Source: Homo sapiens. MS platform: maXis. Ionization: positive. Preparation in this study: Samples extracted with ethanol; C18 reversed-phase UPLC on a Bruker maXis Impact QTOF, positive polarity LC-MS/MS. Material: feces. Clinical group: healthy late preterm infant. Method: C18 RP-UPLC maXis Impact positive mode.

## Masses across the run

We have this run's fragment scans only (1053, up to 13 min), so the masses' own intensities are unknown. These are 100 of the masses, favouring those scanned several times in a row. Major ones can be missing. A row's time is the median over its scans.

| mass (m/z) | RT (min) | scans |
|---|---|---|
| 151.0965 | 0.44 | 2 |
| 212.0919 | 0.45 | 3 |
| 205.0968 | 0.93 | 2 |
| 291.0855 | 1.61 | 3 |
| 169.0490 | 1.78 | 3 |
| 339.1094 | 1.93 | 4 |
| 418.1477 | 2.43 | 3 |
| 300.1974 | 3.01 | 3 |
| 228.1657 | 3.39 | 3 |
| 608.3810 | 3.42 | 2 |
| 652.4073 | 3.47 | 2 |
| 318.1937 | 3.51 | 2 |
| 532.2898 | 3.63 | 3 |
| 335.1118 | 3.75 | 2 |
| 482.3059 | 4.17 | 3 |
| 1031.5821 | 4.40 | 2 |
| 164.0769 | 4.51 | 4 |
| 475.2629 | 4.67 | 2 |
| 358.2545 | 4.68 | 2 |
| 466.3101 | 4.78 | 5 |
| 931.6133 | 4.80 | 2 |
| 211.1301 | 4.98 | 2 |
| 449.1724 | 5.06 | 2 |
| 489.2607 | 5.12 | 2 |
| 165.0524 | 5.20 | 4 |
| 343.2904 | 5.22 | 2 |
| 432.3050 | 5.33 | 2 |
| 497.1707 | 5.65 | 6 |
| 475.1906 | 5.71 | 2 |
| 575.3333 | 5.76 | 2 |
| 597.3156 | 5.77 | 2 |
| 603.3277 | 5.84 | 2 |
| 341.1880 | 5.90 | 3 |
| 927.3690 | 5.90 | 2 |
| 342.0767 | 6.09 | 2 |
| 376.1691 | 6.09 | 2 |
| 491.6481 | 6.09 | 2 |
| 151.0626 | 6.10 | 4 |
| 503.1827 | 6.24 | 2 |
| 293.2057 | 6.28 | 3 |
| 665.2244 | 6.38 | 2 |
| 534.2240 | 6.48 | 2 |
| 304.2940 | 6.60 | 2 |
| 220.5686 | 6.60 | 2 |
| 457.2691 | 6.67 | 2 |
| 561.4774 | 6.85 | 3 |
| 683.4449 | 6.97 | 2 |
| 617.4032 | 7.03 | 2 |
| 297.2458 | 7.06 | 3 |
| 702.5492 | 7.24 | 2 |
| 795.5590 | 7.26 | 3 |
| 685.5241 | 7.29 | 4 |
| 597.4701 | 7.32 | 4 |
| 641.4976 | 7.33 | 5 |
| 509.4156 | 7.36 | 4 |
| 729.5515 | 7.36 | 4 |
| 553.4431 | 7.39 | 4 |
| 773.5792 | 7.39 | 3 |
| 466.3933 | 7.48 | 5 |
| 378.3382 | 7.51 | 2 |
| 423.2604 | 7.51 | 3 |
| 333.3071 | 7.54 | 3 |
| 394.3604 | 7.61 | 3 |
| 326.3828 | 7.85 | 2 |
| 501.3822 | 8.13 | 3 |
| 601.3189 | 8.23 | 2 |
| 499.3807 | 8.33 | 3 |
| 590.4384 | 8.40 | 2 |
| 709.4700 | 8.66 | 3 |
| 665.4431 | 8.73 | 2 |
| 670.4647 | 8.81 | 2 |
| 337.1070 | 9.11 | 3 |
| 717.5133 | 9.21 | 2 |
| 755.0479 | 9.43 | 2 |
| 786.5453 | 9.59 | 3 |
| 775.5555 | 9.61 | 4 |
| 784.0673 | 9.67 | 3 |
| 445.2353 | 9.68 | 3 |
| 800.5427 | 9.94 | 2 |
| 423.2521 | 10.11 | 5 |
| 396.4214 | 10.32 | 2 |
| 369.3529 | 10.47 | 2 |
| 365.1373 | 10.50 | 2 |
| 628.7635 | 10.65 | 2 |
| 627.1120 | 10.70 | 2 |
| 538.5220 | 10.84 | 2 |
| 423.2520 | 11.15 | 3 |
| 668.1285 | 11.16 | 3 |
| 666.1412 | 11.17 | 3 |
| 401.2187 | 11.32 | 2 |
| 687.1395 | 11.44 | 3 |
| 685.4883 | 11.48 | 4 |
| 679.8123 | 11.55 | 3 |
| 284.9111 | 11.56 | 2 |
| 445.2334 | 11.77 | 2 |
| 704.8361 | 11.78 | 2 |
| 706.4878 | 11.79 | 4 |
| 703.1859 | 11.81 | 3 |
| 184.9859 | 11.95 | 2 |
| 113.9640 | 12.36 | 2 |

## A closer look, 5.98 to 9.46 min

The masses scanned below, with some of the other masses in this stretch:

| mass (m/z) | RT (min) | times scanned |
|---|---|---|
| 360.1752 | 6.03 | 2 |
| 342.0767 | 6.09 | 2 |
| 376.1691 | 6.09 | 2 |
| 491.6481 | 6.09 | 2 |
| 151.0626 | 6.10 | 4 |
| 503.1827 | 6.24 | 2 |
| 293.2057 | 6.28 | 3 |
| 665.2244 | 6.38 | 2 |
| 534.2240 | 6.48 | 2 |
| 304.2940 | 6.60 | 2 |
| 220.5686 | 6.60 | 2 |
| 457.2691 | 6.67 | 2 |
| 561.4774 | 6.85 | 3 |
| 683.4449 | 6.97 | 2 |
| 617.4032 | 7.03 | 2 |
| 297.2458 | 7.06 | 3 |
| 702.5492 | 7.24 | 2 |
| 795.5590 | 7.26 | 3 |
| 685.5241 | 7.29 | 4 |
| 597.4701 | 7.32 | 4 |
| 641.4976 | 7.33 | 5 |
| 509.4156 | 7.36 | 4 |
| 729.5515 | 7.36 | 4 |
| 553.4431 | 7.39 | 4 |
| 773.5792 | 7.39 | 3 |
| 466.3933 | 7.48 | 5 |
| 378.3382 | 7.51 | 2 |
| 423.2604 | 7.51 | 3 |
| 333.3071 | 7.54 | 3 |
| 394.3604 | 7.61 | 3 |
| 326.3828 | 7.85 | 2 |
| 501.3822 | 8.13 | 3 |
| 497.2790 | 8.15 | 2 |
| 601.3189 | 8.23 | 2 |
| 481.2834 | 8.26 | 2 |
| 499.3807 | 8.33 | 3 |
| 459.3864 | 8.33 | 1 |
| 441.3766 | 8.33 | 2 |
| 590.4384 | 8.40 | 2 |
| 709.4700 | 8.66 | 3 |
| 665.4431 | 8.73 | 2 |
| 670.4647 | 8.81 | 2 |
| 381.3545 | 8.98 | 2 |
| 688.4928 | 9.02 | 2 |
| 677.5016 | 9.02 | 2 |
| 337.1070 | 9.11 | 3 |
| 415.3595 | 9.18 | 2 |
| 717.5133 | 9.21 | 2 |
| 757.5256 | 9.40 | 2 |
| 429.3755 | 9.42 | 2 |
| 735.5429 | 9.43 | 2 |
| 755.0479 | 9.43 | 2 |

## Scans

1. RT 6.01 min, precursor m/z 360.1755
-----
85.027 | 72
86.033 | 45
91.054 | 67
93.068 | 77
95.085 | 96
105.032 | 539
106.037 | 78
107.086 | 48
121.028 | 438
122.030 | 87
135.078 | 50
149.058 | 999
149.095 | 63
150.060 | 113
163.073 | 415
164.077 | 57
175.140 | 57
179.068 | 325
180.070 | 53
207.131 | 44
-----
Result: Tentative composition C20H26NO5+. This scan alone may not settle the call.
Peak assignments: m/z 85.027 C4H5O2+ | m/z 91.054 C7H7+ | m/z 93.068 C7H9+ | m/z 95.085 C7H11+ | m/z 105.032 C7H5O+ | m/z 107.086 C8H11+ | m/z 121.028 C7H5O2+ | m/z 149.058 C9H9O2+ | m/z 149.095 C10H13O+ | m/z 163.073 C10H11O2+ (loss of C10H15NO3) | m/z 179.068 C10H11O3+ (loss of C10H15NO2)

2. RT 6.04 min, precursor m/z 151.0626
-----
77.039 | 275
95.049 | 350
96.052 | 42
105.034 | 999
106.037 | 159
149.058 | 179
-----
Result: Likely formula C6H6N4O ([M+H]+, ion C6H7N4O+). Much of the strong signal is not assigned to this ion.

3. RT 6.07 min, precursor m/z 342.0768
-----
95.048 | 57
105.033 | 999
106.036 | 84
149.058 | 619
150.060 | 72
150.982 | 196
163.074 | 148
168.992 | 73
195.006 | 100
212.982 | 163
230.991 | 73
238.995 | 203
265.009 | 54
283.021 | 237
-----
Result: Reads as calcium adduct ion (CaC17H19N2OCl+).

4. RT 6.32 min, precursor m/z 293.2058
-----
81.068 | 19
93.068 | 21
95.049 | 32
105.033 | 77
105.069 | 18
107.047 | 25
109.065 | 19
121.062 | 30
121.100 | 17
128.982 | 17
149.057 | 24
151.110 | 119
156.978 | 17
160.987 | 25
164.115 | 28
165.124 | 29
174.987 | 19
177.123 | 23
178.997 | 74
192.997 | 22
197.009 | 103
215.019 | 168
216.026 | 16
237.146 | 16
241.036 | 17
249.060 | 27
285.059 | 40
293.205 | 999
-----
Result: Tentative composition C16H30NaO3+. This scan alone may not settle the call.

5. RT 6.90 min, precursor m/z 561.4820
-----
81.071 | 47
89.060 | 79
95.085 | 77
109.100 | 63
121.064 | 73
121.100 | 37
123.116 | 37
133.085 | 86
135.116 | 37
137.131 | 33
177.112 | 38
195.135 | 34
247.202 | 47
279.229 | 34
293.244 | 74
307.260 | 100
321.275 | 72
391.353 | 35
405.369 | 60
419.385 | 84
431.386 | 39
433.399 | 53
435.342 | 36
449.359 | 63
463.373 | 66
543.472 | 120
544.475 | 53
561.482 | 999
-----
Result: Tentative composition C36H65O4+. This scan alone may not settle the call.
Peak assignments: m/z 81.071 C6H9+ | m/z 95.085 C7H11+ | m/z 109.100 C8H13+ | m/z 121.064 C8H9O+ | m/z 121.100 C9H13+ | m/z 123.116 C9H15+ | m/z 135.116 C10H15+ | m/z 137.131 C10H17+ | m/z 195.135 C12H19O2+ | m/z 247.202 C17H27O+ | m/z 279.229 C18H31O2+ | m/z 293.244 C19H33O2+ | m/z 307.260 C20H35O2+ | m/z 321.275 C21H37O2+ | m/z 391.353 C26H47O2+ (loss of C10H18O2) | m/z 405.369 C27H49O2+ (loss of C9H16O2) | m/z 419.385 C28H51O2+ (loss of C8H14O2) | m/z 431.386 C29H51O2+ (loss of C7H14O2) | m/z 433.399 C29H53O2+ (loss of C7H12O2) | m/z 435.342 C27H47O4+ (loss of C9H18) | m/z 449.359 C28H49O4+ (loss of C8H16) | m/z 463.373 C29H51O4+ (loss of C7H14) | m/z 543.472 C36H63O3+ (loss of H2O) | m/z 561.482 C36H65O4+ (precursor)

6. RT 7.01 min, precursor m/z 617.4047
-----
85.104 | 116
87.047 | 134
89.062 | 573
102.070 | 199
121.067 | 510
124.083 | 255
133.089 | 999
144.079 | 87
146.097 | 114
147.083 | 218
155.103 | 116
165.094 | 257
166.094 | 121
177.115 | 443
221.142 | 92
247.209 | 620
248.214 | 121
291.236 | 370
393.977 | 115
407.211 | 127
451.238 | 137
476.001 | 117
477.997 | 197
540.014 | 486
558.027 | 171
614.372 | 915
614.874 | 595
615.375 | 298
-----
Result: Tentative composition C36H57O8+.

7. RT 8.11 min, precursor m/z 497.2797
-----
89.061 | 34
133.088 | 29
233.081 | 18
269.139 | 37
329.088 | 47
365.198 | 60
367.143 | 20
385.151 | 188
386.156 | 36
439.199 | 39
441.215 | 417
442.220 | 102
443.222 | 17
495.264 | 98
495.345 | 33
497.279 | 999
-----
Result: Likely formula C28H43O4P ([M+Na]+, ion C28H43NaO4P+). Likely class: Organic phosphoric acids and derivatives. Another ion of the same compound would help confirm this.
Peak assignments: m/z 329.088 C16H19NaO4P+ (loss of C12H24) | m/z 367.143 C20H25NaO3P+ (loss of C8H18O) | m/z 385.151 C20H27NaO4P+ (loss of C8H16) | m/z 439.199 C24H33NaO4P+ (loss of C4H10) | m/z 441.215 C24H35NaO4P+ (loss of C4H8) | m/z 497.279 C28H43NaO4P+ (precursor)

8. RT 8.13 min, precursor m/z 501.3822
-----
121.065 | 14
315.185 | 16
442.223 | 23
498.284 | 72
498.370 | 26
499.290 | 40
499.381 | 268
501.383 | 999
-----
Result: Tentative composition C32H51O4+. The selected precursor is its M+2 isotope peak.

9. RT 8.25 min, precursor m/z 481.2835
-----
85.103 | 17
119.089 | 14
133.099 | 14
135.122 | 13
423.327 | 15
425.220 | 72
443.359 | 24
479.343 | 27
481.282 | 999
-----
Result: Tentative composition C32H37N2O2+. This scan alone may not settle the call.

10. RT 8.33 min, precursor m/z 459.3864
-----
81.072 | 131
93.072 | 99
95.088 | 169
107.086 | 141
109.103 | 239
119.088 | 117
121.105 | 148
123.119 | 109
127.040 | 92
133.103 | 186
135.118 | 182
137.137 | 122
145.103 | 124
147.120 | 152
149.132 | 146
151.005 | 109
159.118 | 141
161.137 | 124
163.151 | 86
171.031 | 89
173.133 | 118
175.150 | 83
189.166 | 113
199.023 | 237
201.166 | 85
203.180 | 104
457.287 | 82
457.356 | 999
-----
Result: Tentative composition C30H51O3+. Much of the strong signal is not assigned to this ion.

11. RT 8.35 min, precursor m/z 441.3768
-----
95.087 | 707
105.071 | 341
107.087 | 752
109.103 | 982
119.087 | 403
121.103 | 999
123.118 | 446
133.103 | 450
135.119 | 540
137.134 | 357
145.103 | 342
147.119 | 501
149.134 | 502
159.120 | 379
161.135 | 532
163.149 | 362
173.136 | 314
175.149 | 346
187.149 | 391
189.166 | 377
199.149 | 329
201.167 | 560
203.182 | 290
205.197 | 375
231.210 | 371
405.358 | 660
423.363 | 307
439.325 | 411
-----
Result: Composition C30H49O2+; not identified further. Much of the strong signal is not assigned to this ion.

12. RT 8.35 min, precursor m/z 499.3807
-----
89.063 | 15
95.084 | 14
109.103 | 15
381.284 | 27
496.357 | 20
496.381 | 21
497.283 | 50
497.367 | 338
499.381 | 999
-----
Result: Tentative composition C32H51O4+. This scan alone may not settle the call.

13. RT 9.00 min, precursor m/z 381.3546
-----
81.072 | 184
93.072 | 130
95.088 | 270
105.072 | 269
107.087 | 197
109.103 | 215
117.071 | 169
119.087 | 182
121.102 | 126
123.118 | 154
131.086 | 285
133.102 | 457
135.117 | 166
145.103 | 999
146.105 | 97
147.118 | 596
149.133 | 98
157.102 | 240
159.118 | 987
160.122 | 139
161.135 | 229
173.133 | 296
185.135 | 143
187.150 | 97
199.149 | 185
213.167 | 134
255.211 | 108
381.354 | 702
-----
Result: Likely formula C28H48O2 ([M+H-2H2O]+, ion C28H45+).

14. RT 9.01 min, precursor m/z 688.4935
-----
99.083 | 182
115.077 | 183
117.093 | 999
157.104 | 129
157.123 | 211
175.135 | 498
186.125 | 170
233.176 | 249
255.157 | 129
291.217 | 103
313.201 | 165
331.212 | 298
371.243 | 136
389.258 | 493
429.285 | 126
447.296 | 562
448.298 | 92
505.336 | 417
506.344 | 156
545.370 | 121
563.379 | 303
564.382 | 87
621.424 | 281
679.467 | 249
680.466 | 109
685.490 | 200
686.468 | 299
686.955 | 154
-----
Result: Tentative composition C37H70NO10+. Another ion of the same compound would help confirm this.
Peak assignments: m/z 157.123 C9H17O2+ | m/z 186.125 C13H16N+ | m/z 233.176 C12H25O4+ | m/z 255.157 C14H23O4+ | m/z 291.217 C15H31O5+ | m/z 313.201 C17H29O5+ | m/z 331.212 C17H31O6+ | m/z 371.243 C20H35O6+ | m/z 429.285 C23H41O7+ | m/z 447.296 C23H43O8+ | m/z 505.336 C26H49O9+ (loss of C11H21NO) | m/z 545.370 C29H53O9+ (loss of C8H17NO) | m/z 563.379 C29H55O10+ (loss of C8H15N)

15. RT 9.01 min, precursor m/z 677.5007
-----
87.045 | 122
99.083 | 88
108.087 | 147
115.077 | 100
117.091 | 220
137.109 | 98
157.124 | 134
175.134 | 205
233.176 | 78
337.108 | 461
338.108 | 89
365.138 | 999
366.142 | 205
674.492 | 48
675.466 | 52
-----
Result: Tentative composition C37H70N2NaO7+. This scan alone may not settle the call.

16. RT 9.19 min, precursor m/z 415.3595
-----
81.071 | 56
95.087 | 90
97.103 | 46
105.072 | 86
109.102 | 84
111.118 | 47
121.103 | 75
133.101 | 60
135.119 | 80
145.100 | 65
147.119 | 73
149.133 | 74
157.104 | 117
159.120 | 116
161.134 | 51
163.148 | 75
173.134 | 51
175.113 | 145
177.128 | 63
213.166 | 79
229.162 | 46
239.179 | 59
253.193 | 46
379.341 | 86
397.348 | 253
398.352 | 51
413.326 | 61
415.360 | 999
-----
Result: Likely formula C28H46O2 ([M+H]+, ion C28H47O2+).

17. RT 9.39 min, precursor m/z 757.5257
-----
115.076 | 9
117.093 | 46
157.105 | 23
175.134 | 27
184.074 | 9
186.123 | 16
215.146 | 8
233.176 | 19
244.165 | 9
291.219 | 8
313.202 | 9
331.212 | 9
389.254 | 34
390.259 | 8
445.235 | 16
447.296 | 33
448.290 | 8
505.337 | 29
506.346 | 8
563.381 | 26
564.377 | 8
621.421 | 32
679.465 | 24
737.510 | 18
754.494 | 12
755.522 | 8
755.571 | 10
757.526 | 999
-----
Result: Tentative composition C42H75N2NaO6P+. Another ion of the same compound would help confirm this.
Peak assignments: m/z 115.076 C6H11O2+ | m/z 186.123 C11H17NNa+ | m/z 244.165 C14H23NNaO+ | m/z 448.290 C24H44NNaO3P+ | m/z 757.526 C42H75N2NaO6P+ (precursor)

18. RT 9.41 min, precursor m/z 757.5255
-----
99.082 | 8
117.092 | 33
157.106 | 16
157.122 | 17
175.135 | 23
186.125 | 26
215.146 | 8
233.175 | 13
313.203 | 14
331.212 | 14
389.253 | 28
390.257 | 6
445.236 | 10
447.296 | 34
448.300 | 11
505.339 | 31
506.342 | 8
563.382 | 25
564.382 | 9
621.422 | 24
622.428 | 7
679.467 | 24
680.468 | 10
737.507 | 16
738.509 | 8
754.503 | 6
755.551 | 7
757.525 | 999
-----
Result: Tentative composition C42H75N2NaO6P+. Another ion of the same compound would help confirm this.
Peak assignments: m/z 99.082 C6H11O+ | m/z 117.092 C6H13O2+ | m/z 157.122 C9H17O2+ | m/z 757.525 C42H75N2NaO6P+ (precursor)

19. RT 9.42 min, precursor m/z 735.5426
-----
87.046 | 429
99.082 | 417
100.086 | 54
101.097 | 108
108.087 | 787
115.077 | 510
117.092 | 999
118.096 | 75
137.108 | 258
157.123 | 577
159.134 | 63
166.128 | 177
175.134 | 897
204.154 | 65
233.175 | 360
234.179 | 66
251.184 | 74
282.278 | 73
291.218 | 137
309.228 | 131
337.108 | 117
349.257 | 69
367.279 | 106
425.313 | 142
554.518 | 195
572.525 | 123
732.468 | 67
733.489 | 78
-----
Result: Tentative composition C42H76N2O6P+. This scan alone may not settle the call.
Peak assignments: m/z 99.082 C6H11O+ | m/z 101.097 C6H13O+ | m/z 117.092 C6H13O2+ | m/z 157.123 C9H17O2+ | m/z 282.278 C18H36NO+

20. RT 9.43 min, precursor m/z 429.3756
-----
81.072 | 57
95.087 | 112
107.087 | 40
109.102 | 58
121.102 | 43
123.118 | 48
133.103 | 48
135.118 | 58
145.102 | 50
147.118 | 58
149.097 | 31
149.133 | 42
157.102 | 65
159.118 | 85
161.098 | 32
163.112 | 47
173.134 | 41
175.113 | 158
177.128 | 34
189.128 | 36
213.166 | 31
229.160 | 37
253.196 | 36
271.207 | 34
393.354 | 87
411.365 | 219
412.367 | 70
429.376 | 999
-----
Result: [M+H]+ of C29H48O2; a weak lead is CCC(CCC(C)C1CCC2C3C(=O)C=C4CC(O)CCC4(C)C3CCC12C)C(C)C or something close to it.
Structure candidates for C29H48O2 [M+H]+, most likely first: CCC(CCC(C)C1CCC2C3C(=O)C=C4CC(O)CCC4(C)C3CCC12C)C(C)C (35%) | CCC(CCC(C)C1CCC2C3C(C=O)=C4CC(O)CCC4(C)C3CCC12C)C(C)C (7%) | Stigmastane-3,6-dione, CCC(CCC(C)C1CCC2C3CC(=O)C4CC(=O)CCC4(C)C3CCC12C)C(C)C (5%) | not listed (53%)
Peak assignments: m/z 107.087 C8H11+ | m/z 109.102 C8H13+ | m/z 121.102 C9H13+ | m/z 123.118 C9H15+ | m/z 135.118 C10H15+ | m/z 145.102 C11H13+ | m/z 149.133 C11H17+ | m/z 157.102 C12H13+ | m/z 163.112 C11H15O+ | m/z 177.128 C12H17O+ | m/z 189.128 C13H17O+ | m/z 271.207 C19H27O+ (loss of C10H22O) | m/z 393.354 C29H45+ (loss of 2 H2O) | m/z 411.365 C29H47O+ (loss of H2O) | m/z 429.376 C29H49O2+ (precursor)

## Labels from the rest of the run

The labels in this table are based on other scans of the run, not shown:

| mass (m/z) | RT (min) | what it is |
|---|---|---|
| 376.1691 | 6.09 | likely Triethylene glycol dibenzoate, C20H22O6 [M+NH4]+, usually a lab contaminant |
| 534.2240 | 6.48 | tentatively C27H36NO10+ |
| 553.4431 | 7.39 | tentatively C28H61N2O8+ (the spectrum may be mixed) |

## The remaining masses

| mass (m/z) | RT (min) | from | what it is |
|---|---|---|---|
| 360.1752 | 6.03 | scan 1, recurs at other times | tentatively C20H26NO5+ (perhaps background, or a peak's tail) |
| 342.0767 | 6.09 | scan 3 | probably a calcium adduct ion |
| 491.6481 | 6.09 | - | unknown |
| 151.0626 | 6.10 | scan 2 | probably C6H6N4O [M+H]+ (the spectrum may be mixed) |
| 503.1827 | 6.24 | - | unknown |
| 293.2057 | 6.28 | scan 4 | tentatively C16H30NaO3+ |
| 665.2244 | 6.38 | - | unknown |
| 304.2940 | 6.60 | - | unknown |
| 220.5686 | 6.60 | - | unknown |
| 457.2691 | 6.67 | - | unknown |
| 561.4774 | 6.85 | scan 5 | tentatively C36H65O4+ |
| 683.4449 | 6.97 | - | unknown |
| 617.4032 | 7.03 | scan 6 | tentatively C36H57O8+ |
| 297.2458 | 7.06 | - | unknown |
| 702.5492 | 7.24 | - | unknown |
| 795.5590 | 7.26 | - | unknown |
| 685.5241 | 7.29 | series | likely a PEG-type polymer or detergent, one of a series 44.026 Da apart in neutral mass |
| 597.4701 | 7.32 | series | likely a PEG-type polymer or detergent, one of a series 44.026 Da apart in neutral mass |
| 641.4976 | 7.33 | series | likely a PEG-type polymer or detergent, one of a series 44.026 Da apart in neutral mass |
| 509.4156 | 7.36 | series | likely a PEG-type polymer or detergent, one of a series 44.026 Da apart in neutral mass |
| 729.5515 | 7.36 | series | likely a PEG-type polymer or detergent, one of a series 44.026 Da apart in neutral mass |
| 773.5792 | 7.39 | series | likely a PEG-type polymer or detergent, one of a series 44.026 Da apart in neutral mass |
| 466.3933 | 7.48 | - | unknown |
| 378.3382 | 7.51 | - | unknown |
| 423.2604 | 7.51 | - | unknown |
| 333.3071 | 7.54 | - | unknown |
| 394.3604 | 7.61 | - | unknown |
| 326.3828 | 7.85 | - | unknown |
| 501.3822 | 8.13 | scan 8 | perhaps an isotope peak of C32H51O4+ |
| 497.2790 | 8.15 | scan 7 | probably C28H43O4P [M+Na]+ |
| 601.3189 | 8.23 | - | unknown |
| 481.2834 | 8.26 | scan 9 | tentatively C32H37N2O2+ |
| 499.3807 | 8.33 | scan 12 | tentatively C32H51O4+ |
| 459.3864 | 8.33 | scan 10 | tentatively C30H51O3+ (the spectrum may be mixed) |
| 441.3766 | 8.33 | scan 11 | probably C30H49O2+ (the spectrum may be mixed) |
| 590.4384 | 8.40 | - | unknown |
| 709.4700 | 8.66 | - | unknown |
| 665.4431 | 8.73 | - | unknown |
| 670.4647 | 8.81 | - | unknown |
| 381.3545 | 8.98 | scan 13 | probably C28H48O2 [M+H-2H2O]+ |
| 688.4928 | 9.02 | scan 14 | tentatively C37H70NO10+ |
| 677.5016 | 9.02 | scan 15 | tentatively C37H70N2NaO7+ |
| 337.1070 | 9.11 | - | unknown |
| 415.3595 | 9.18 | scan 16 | probably C28H46O2 [M+H]+ |
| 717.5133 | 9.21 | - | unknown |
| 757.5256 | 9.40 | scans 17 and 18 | tentatively C42H75N2NaO6P+ |
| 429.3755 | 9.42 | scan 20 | tentatively CCC(CCC(C)C1CCC2C3C(=O)C=C4CC(O)CCC4(C)C3CCC12C)C(C)C or an isomer, C29H48O2 [M+H]+ |
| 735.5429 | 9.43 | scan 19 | tentatively C42H76N2O6P+ |
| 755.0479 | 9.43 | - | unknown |